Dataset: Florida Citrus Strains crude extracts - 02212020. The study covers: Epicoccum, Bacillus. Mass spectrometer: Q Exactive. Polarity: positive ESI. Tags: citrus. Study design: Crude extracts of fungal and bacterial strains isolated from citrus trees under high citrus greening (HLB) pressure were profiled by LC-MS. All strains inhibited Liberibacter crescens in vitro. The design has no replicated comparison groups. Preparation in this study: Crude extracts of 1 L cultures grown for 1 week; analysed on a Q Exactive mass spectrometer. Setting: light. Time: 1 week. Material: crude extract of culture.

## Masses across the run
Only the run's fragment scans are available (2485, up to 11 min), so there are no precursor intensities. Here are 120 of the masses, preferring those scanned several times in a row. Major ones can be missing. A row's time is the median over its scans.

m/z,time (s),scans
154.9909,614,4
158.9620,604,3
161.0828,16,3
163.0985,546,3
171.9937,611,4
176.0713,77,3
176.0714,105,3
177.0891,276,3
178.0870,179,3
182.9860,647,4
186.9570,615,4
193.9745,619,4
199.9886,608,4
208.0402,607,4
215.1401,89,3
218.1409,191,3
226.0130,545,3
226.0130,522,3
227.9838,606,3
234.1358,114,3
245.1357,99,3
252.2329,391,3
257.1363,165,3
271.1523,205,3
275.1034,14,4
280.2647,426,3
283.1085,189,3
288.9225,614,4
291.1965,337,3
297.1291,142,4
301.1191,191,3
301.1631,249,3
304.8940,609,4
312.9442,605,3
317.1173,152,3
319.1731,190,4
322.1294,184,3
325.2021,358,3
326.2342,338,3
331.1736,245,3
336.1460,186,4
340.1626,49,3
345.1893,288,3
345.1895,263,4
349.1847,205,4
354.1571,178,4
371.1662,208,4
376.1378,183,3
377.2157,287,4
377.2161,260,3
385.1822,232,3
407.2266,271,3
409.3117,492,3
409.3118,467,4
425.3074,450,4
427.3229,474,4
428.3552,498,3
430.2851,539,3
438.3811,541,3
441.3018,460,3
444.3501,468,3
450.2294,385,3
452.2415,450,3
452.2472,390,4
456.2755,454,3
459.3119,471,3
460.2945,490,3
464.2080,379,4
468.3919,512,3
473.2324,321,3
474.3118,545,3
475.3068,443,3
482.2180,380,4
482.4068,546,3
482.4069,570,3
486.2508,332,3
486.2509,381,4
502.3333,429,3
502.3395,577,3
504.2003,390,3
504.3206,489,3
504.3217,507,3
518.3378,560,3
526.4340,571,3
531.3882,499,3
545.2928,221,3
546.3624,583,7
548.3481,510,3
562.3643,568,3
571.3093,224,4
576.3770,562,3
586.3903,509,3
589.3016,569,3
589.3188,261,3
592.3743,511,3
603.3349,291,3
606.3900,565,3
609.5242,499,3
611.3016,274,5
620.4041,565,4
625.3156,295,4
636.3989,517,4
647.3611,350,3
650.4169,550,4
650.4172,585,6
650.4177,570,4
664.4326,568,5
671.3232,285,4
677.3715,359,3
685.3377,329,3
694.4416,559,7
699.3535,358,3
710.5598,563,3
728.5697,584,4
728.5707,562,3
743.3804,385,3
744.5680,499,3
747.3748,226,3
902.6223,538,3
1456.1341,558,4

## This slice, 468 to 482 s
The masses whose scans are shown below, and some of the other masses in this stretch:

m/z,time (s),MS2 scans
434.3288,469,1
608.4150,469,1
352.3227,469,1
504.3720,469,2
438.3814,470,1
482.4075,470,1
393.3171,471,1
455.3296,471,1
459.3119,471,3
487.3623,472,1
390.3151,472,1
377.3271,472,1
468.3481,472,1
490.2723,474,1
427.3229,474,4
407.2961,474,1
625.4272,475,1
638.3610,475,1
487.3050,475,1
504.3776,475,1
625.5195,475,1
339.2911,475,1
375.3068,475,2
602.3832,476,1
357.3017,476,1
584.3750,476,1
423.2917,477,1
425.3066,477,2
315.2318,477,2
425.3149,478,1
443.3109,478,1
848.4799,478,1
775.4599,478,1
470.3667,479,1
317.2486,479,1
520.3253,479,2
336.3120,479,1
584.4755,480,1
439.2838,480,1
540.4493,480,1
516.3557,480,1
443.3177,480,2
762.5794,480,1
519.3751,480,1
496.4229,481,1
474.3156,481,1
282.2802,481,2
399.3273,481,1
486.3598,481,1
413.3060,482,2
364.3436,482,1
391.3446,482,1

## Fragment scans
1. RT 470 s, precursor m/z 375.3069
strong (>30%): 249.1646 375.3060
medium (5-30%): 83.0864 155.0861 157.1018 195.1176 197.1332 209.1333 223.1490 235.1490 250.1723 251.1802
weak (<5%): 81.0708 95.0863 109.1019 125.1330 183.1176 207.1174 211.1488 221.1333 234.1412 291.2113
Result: Ion formula probably C28H39+. A better scan would help confirm this. Estimated probability 0.82.
Assigned peaks: 375.3060 precursor; 291.2113 C22H27+ (C6H12 lost); 251.1802 C19H23+ (C9H16 lost); 250.1723 C19H22+•; 249.1646 C19H21+ (C9H18 lost); 235.1490 C18H19+ (C10H20 lost); 223.1490 C17H19+ (C11H20 lost); 221.1333 C17H17+ (C11H22 lost); 211.1488 C16H19+ (C12H20 lost); 209.1333 C16H17+ (C12H22 lost); 207.1174 C16H15+ (C12H24 lost); 197.1332 C15H17+ (C13H22 lost); 195.1176 C15H15+ (C13H24 lost); 183.1176 C14H15+ (C14H24 lost); 157.1018 C12H13+; 155.0861 C12H11+; 125.1330 C9H17+; 109.1019 C8H13+; 95.0863 C7H11+; 83.0864 C6H11+; 81.0708 C6H9+

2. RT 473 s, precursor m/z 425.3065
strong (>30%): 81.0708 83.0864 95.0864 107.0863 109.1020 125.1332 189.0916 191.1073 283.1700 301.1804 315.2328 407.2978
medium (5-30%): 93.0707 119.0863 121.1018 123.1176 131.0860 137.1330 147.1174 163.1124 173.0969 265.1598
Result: The ion is C28H41O3+. Estimated probability 0.99.
Assigned peaks: 407.2978 C28H39O2+ (H2O lost); 315.2328 C21H31O2+ (C7H10O lost); 301.1804 C19H25O3+ (C9H16 lost); 283.1700 C19H23O2+ (C9H18O lost); 265.1598 C19H21O+ (C9H20O2 lost); 191.1073 C12H15O2+; 189.0916 C12H13O2+; 173.0969 C12H13O+; 163.1124 C11H15O+; 147.1174 C11H15+; 137.1330 C10H17+; 131.0860 C10H11+; 125.1332 C9H17+; 123.1176 C9H15+; 121.1018 C9H13+; 119.0863 C9H11+; 109.1020 C8H13+; 107.0863 C8H11+; 95.0864 C7H11+; 93.0707 C7H9+; 83.0864 C6H11+; 81.0708 C6H9+

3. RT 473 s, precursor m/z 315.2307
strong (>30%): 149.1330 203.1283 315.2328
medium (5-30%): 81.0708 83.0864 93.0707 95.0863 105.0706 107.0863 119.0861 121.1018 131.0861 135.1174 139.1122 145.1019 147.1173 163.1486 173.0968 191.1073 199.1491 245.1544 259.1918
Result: Fragments with one fitting formula: 163.1486 C12H19+, 149.1330 C11H17+, 147.1173 C11H15+, 145.1019 C11H13+, 139.1122 C9H15O+, 135.1174 C10H15+, 131.0861 C10H11+, 121.1018 C9H13+, 119.0861 C9H11+, 107.0863 C8H11+, 105.0706 C8H9+, 95.0863 C7H11+, 93.0707 C7H9+, 83.0864 C6H11+, 81.0708 C6H9+.

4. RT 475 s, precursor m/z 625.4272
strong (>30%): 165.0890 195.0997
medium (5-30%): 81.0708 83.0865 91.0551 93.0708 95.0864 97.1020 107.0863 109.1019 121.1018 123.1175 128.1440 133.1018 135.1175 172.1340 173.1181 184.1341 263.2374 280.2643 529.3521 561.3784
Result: Fragments with one fitting formula: 173.1181 C9H17O3+, 172.1340 C9H18NO2+, 135.1175 C10H15+, 133.1018 C10H13+, 128.1440 C8H18N+, 123.1175 C9H15+, 121.1018 C9H13+, 109.1019 C8H13+, 107.0863 C8H11+, 97.1020 C7H13+, 95.0864 C7H11+, 93.0708 C7H9+, 91.0551 C7H7+, 83.0865 C6H11+, 81.0708 C6H9+.

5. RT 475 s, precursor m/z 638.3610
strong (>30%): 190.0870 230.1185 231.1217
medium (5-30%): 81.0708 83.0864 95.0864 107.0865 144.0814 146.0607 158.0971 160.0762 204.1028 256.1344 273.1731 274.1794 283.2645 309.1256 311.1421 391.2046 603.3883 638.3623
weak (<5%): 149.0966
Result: Fragments with one fitting formula: 158.0971 C11H12N+, 144.0814 C10H10N+, 107.0865 C8H11+, 95.0864 C7H11+, 83.0864 C6H11+, 81.0708 C6H9+. Formula candidates: C39H48N3O5+, score 0.31.

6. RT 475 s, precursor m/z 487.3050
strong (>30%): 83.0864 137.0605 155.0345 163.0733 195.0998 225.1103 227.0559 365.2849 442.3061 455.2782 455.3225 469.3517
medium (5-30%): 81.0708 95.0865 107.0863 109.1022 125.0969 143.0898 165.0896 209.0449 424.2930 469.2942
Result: Ion formula probably C27H44NaO6+. Estimated probability 0.87.
Assigned peaks: 469.2942 C27H42NaO5+ (H2O lost); 455.2782 C26H40NaO5+ (CH4O lost); 442.3061 C26H43NaO4+•; 227.0559 C10H11O6+; 225.1103 C10H18NaO4+; 209.0449 C10H9O5+; 195.0998 C9H16NaO3+; 165.0896 C8H14NaO2+; 163.0733 C8H12NaO2+; 155.0345 C7H7O4+; 137.0605 C8H9O2+; 125.0969 C8H13O+; 109.1022 C8H13+; 107.0863 C8H11+; 95.0865 C7H11+; 83.0864 C6H11+; 81.0708 C6H9+
Candidates for C27H44O6 [M+Na]+, with the chance of each: Ecdysone, CC(C(O)CCC(C)(C)O)C1CCC2(O)C3=CC(=O)C4CC(O)C(O)CC4(C)C3CCC12C (34%); Periplocoside N, CC1OC(OC(C)C2(O)CCC3C4CC=C5CC(O)CCC5(C)C4CCC32C)CC(O)C1O (6%); 2-Deoxy-20-hydroxyecdysone, CC(C)(O)CCC(O)C(C)(O)C1CCC2(O)C3=CC(=O)C4CC(O)CCC4(C)C3CCC12C (5%); CC1OC(OC(C)C2CCC3(O)C4CC=C5CC(O)CCC5(C)C4CCC23C)CC(O)C1O (4%); not listed (51%)

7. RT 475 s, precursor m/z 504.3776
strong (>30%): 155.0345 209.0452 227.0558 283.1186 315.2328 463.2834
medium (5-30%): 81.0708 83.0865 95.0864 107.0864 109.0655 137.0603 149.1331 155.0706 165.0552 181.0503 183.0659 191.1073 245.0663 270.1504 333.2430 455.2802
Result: Fragments with one fitting formula: 149.1331 C11H17+, 109.0655 C7H9O+, 107.0864 C8H11+, 95.0864 C7H11+, 83.0865 C6H11+, 81.0708 C6H9+.

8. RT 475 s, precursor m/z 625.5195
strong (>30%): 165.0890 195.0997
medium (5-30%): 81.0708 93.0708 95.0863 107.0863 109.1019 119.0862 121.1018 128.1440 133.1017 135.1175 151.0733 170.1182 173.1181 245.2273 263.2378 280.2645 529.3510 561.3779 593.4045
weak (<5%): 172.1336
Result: Fragments with one fitting formula: 173.1181 C9H17O3+, 135.1175 C10H15+, 133.1017 C10H13+, 128.1440 C8H18N+, 121.1018 C9H13+, 119.0862 C9H11+, 109.1019 C8H13+, 107.0863 C8H11+, 95.0863 C7H11+, 93.0708 C7H9+, 81.0708 C6H9+.

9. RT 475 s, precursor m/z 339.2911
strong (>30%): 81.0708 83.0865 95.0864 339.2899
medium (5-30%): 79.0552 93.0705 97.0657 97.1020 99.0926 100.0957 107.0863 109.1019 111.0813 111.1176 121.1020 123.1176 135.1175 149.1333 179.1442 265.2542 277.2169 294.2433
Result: The ion is C21H39O3+. Estimated probability 1.00. Likely class: Glycerolipids.
Assigned peaks: 339.2899 precursor; 277.2169 C18H29O2+; 265.2542 C18H33O+ (C3H6O2 lost); 179.1442 C12H19O+ (C9H20O2 lost); 149.1333 C11H17+ (C10H22O3 lost); 135.1175 C10H15+; 123.1176 C9H15+; 121.1020 C9H13+; 111.1176 C8H15+; 111.0813 C7H11O+; 109.1019 C8H13+; 107.0863 C8H11+; 97.1020 C7H13+; 97.0657 C6H9O+; 95.0864 C7H11+; 93.0705 C7H9+; 83.0865 C6H11+; 81.0708 C6H9+; 79.0552 C6H7+

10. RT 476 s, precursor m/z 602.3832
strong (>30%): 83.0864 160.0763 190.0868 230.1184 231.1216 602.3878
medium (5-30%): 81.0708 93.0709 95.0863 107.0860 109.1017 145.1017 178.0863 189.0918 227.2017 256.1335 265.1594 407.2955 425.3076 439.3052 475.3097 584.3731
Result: Precursor loses H2O to 584.3731. Fragments with one fitting formula: 145.1017 C11H13+, 109.1017 C8H13+, 107.0860 C8H11+, 95.0863 C7H11+, 93.0709 C7H9+, 83.0864 C6H11+, 81.0708 C6H9+. Formula candidates: C33H52N3O7+, score 0.29.

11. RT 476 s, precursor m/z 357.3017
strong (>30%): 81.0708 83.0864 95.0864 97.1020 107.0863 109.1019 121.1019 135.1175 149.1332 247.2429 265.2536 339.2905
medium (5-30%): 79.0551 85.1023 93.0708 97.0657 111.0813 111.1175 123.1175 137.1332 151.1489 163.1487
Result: MG 18:1, C21H40O4, [M+H]+ (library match). (monoacylglycerol).
Assigned peaks: 339.2905 C21H39O3+ (H2O lost); 265.2536 C18H33O+ (C3H8O3 lost); 247.2429 C18H31+; 163.1487 C12H19+; 151.1489 C11H19+; 149.1332 C11H17+; 137.1332 C10H17+; 135.1175 C10H15+; 123.1175 C9H15+; 121.1019 C9H13+; 111.1175 C8H15+; 111.0813 C7H11O+; 109.1019 C8H13+; 107.0863 C8H11+; 97.1020 C7H13+; 97.0657 C6H9O+; 95.0864 C7H11+; 93.0708 C7H9+; 85.1023 C6H13+; 83.0864 C6H11+; 81.0708 C6H9+

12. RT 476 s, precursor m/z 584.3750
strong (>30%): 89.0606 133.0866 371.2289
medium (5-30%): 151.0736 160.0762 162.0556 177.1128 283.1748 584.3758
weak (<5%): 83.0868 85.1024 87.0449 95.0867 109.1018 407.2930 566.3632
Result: Fragments with one fitting formula: 133.0866 C6H13O3+, 89.0606 C4H9O2+. Possible markers: 133.0866 (polyethylene glycol unit), 89.0606 (polyethylene glycol unit).

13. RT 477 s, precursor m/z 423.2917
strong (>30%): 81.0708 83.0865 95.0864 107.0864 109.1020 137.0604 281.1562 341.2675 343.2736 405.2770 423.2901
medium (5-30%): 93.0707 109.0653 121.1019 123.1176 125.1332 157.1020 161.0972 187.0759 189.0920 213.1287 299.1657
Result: Ion formula probably C28H39O3+. Estimated probability 0.58.
Assigned peaks: 423.2901 precursor; 299.1657 C19H23O3+ (C9H16 lost); 281.1562 C19H21O2+ (C9H18O lost); 213.1287 C15H17O+; 189.0920 C12H13O2+; 187.0759 C12H11O2+; 161.0972 C11H13O+; 157.1020 C12H13+; 137.0604 C8H9O2+; 125.1332 C9H17+; 123.1176 C9H15+; 121.1019 C9H13+; 109.1020 C8H13+; 109.0653 C7H9O+; 107.0864 C8H11+; 95.0864 C7H11+; 93.0707 C7H9+; 83.0865 C6H11+; 81.0708 C6H9+

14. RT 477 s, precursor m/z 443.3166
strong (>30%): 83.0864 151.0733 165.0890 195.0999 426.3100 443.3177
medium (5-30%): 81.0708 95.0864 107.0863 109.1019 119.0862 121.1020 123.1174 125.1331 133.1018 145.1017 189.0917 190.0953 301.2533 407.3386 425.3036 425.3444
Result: Ion formula probably C28H43O4+. Estimated probability 0.77.
Assigned peaks: 443.3177 precursor; 301.2533 C21H33O+ (C7H10O3 lost); 189.0917 C12H13O2+; 145.1017 C11H13+; 133.1018 C10H13+; 125.1331 C9H17+; 123.1174 C9H15+; 121.1020 C9H13+; 119.0862 C9H11+; 109.1019 C8H13+; 107.0863 C8H11+; 95.0864 C7H11+; 83.0864 C6H11+; 81.0708 C6H9+

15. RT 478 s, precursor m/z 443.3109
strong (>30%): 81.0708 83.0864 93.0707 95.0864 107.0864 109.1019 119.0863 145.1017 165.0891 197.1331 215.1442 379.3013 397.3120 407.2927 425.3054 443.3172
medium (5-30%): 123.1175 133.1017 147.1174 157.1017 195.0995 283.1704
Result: Fragments with one fitting formula: 157.1017 C12H13+, 147.1174 C11H15+, 145.1017 C11H13+, 133.1017 C10H13+, 123.1175 C9H15+, 119.0863 C9H11+, 109.1019 C8H13+, 107.0864 C8H11+, 95.0864 C7H11+, 93.0707 C7H9+, 83.0864 C6H11+, 81.0708 C6H9+.

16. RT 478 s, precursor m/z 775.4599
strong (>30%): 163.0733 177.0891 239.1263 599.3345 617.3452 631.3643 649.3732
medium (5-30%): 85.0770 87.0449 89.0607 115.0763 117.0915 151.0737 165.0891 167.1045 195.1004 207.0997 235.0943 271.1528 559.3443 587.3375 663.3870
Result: Fragments with one fitting formula: 117.0915 C6H13O2+, 115.0763 C6H11O2+, 89.0607 C4H9O2+, 87.0449 C4H7O2+, 85.0770 C4H9N2+. Possible markers: 89.0607 (polyethylene glycol unit).

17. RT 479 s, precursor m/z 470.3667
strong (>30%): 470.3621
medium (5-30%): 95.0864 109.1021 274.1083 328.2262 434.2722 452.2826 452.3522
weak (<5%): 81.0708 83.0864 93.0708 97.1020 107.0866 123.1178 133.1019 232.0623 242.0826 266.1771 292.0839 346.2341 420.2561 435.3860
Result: Fragments with one fitting formula: 133.1019 C10H13+, 123.1178 C9H15+, 109.1021 C8H13+, 107.0866 C8H11+, 97.1020 C7H13+, 95.0864 C7H11+, 93.0708 C7H9+, 83.0864 C6H11+, 81.0708 C6H9+.

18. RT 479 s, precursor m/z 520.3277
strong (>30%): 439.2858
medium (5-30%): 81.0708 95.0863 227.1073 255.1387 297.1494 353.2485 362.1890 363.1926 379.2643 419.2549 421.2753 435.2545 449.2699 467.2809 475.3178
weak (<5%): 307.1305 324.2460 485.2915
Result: Fragments with one fitting formula: 95.0863 C7H11+, 81.0708 C6H9+.

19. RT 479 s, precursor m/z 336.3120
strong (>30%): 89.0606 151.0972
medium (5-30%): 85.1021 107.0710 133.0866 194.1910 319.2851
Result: Likely Triethylene Glycol Monododecyl Ether, CCCCCCCCCCCCOCCOCCOCCO or a close isomer (C18H38O4, [M+NH4]+). Estimated probability 0.72. Likely class: Organooxygen compounds.
Assigned peaks: 319.2851 C18H39O4+ (NH3 lost); 151.0972 C6H15O4+ (C12H27N lost); 107.0710 C4H11O3+; 85.1021 C6H13+

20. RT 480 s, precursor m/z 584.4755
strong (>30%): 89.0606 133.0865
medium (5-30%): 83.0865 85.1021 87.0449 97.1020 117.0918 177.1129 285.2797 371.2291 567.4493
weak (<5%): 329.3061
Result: Tentatively CCCCCCCCCCCCCCOCCOCCOCCOCCOCCOCCOCCOCCO or a related isomer (C30H62O9, [M+NH4]+). Estimated probability 0.53. Likely class: Organooxygen compounds.
Assigned peaks: 567.4493 C30H63O9+ (NH3 lost); 371.2291 C16H35O9+; 285.2797 C18H37O2+; 177.1129 C8H17O4+; 133.0865 C6H13O3+; 117.0918 C6H13O2+; 97.1020 C7H13+; 89.0606 C4H9O2+; 87.0449 C4H7O2+; 85.1021 C6H13+; 83.0865 C6H11+
Candidates for C30H62O9 [M+NH4]+, with the chance of each: CCCCCCCCCCCCCCOCCOCCOCCOCCOCCOCCOCCOCCO (38%); not listed (62%)

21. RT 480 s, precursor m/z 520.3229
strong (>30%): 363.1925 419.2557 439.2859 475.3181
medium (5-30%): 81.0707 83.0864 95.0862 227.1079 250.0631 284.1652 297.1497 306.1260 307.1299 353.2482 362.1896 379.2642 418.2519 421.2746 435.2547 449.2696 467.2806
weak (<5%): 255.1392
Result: Fragments with one fitting formula: 95.0862 C7H11+, 83.0864 C6H11+, 81.0707 C6H9+.

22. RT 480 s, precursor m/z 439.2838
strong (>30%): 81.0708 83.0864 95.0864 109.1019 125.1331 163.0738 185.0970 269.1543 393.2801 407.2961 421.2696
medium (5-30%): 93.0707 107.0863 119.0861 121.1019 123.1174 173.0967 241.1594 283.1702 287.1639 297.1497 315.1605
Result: Precursor loses CH2O2 to 393.2801. Fragments with one fitting formula: 125.1331 C9H17+, 123.1174 C9H15+, 121.1019 C9H13+, 119.0861 C9H11+, 109.1019 C8H13+, 107.0863 C8H11+, 95.0864 C7H11+, 93.0707 C7H9+, 83.0864 C6H11+, 81.0708 C6H9+. Formula candidates: C26H40NaO4+, score 0.21.

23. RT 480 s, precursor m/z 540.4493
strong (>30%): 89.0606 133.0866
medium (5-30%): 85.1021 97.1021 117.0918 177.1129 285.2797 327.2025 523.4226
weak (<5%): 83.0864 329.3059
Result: Tentatively CCCCCCCCCCCCCCOCCOCCOCCOCCOCCOCCOCCO or a related isomer (C28H58O8, [M+NH4]+). Estimated probability 0.52. Likely class: Organooxygen compounds.
Assigned peaks: 523.4226 C28H59O8+ (NH3 lost); 327.2025 C14H31O8+; 285.2797 C18H37O2+; 117.0918 C6H13O2+; 97.1021 C7H13+; 85.1021 C6H13+; 83.0864 C6H11+
Candidates for C28H58O8 [M+NH4]+, with the chance of each: CCCCCCCCCCCCCCOCCOCCOCCOCCOCCOCCOCCO (33%); not listed (67%)

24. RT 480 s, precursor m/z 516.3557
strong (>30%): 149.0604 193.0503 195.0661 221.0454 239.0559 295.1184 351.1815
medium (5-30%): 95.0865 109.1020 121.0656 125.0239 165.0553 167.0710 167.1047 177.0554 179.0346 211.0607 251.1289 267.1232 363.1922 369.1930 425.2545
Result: Ion formula probably C27H50NO8+. Estimated probability 0.54.
Assigned peaks: 267.1232 C14H19O5+; 251.1289 C14H19O4+; 239.0559 C11H11O6+; 221.0454 C11H9O5+; 211.0607 C10H11O5+; 195.0661 C10H11O4+; 193.0503 C10H9O4+; 179.0346 C9H7O4+; 177.0554 C10H9O3+; 167.0710 C9H11O3+; 165.0553 C9H9O3+; 149.0604 C9H9O2+; 125.0239 C6H5O3+; 121.0656 C8H9O+; 109.1020 C8H13+; 95.0865 C7H11+

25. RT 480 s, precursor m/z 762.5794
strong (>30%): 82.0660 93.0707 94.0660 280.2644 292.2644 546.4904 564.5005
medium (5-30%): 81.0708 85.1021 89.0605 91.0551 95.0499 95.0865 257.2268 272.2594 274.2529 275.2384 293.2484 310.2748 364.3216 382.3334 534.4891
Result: Fragments with one fitting formula: 95.0865 C7H11+, 95.0499 C6H7O+, 94.0660 C6H8N+, 93.0707 C7H9+, 91.0551 C7H7+, 89.0605 C4H9O2+, 85.1021 C6H13+, 82.0660 C5H8N+, 81.0708 C6H9+. Possible markers: 91.0551 (benzyl or tropylium).

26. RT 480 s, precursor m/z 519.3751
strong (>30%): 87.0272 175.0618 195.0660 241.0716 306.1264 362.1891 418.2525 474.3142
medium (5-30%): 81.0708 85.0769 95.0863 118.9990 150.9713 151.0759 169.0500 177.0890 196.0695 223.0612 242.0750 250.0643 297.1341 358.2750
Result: Fragments with one fitting formula: 95.0863 C7H11+, 85.0769 C4H9N2+, 81.0708 C6H9+.

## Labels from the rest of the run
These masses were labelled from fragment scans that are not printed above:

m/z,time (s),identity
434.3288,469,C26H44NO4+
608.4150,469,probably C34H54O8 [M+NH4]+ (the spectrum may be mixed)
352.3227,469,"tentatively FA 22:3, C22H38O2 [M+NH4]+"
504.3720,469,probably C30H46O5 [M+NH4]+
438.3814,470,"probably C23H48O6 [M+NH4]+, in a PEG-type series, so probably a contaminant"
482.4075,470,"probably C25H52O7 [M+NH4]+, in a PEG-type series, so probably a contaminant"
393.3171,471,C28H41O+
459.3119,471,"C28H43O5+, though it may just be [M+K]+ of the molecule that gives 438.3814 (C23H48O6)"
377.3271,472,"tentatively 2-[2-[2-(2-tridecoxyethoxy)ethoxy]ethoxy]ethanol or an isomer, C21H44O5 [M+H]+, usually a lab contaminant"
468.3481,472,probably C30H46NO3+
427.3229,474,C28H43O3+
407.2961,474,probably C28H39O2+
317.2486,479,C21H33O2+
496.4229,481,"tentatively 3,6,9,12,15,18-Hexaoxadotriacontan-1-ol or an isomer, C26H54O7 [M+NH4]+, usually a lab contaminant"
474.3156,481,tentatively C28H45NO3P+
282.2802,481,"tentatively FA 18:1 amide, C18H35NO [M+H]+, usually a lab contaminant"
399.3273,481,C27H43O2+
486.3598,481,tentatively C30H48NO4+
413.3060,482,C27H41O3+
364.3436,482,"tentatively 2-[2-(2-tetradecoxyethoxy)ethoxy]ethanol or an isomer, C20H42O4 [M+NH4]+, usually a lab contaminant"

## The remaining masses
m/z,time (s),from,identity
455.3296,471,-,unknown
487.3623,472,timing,"probably [M+Na]+ of the molecule that gives 482.4075 (C25H52O7), in a PEG-type series, so probably a contaminant"
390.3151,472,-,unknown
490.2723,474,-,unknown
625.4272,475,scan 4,unknown
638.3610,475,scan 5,unknown
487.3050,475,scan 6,tentatively C27H44NaO6+
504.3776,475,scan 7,unknown
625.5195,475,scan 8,unknown
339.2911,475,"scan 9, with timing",probably [M+H-H2O]+ of the molecule that gives 357.3017 (putatively MG 18:1)
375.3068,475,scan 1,tentatively C28H39+
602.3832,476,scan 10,unknown
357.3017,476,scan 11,"putatively MG 18:1, C21H40O4 [M+H]+"
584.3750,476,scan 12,unknown
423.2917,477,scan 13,tentatively C28H39O3+
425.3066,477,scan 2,C28H41O3+
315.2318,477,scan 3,unknown
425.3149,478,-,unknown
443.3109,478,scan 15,unknown
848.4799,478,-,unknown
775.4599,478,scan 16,unknown
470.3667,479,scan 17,unknown
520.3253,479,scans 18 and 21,unknown
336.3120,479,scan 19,"likely Triethylene Glycol Monododecyl Ether or an isomer, C18H38O4 [M+NH4]+, usually a lab contaminant"
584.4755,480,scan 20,"tentatively CCCCCCCCCCCCCCOCCOCCOCCOCCOCCOCCOCCOCCO or an isomer, C30H62O9 [M+NH4]+, usually a lab contaminant"
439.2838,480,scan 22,unknown
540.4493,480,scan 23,"tentatively CCCCCCCCCCCCCCOCCOCCOCCOCCOCCOCCOCCO or an isomer, C28H58O8 [M+NH4]+, usually a lab contaminant"
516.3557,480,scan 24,tentatively C27H50NO8+
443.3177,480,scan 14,tentatively C28H43O4+
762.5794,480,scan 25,unknown
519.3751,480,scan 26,unknown
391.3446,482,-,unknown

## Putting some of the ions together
- At 470 s, 2 masses probably come from one molecule, C25H52O7, in a PEG-type series, so probably a contaminant: 482.4075 [M+NH4]+ and 487.3623 [M+Na]+.
- At 476 s, 2 masses probably come from one molecule, putatively MG 18:1 (C21H40O4): 357.3017 [M+H]+ and 339.2911 [M+H-H2O]+.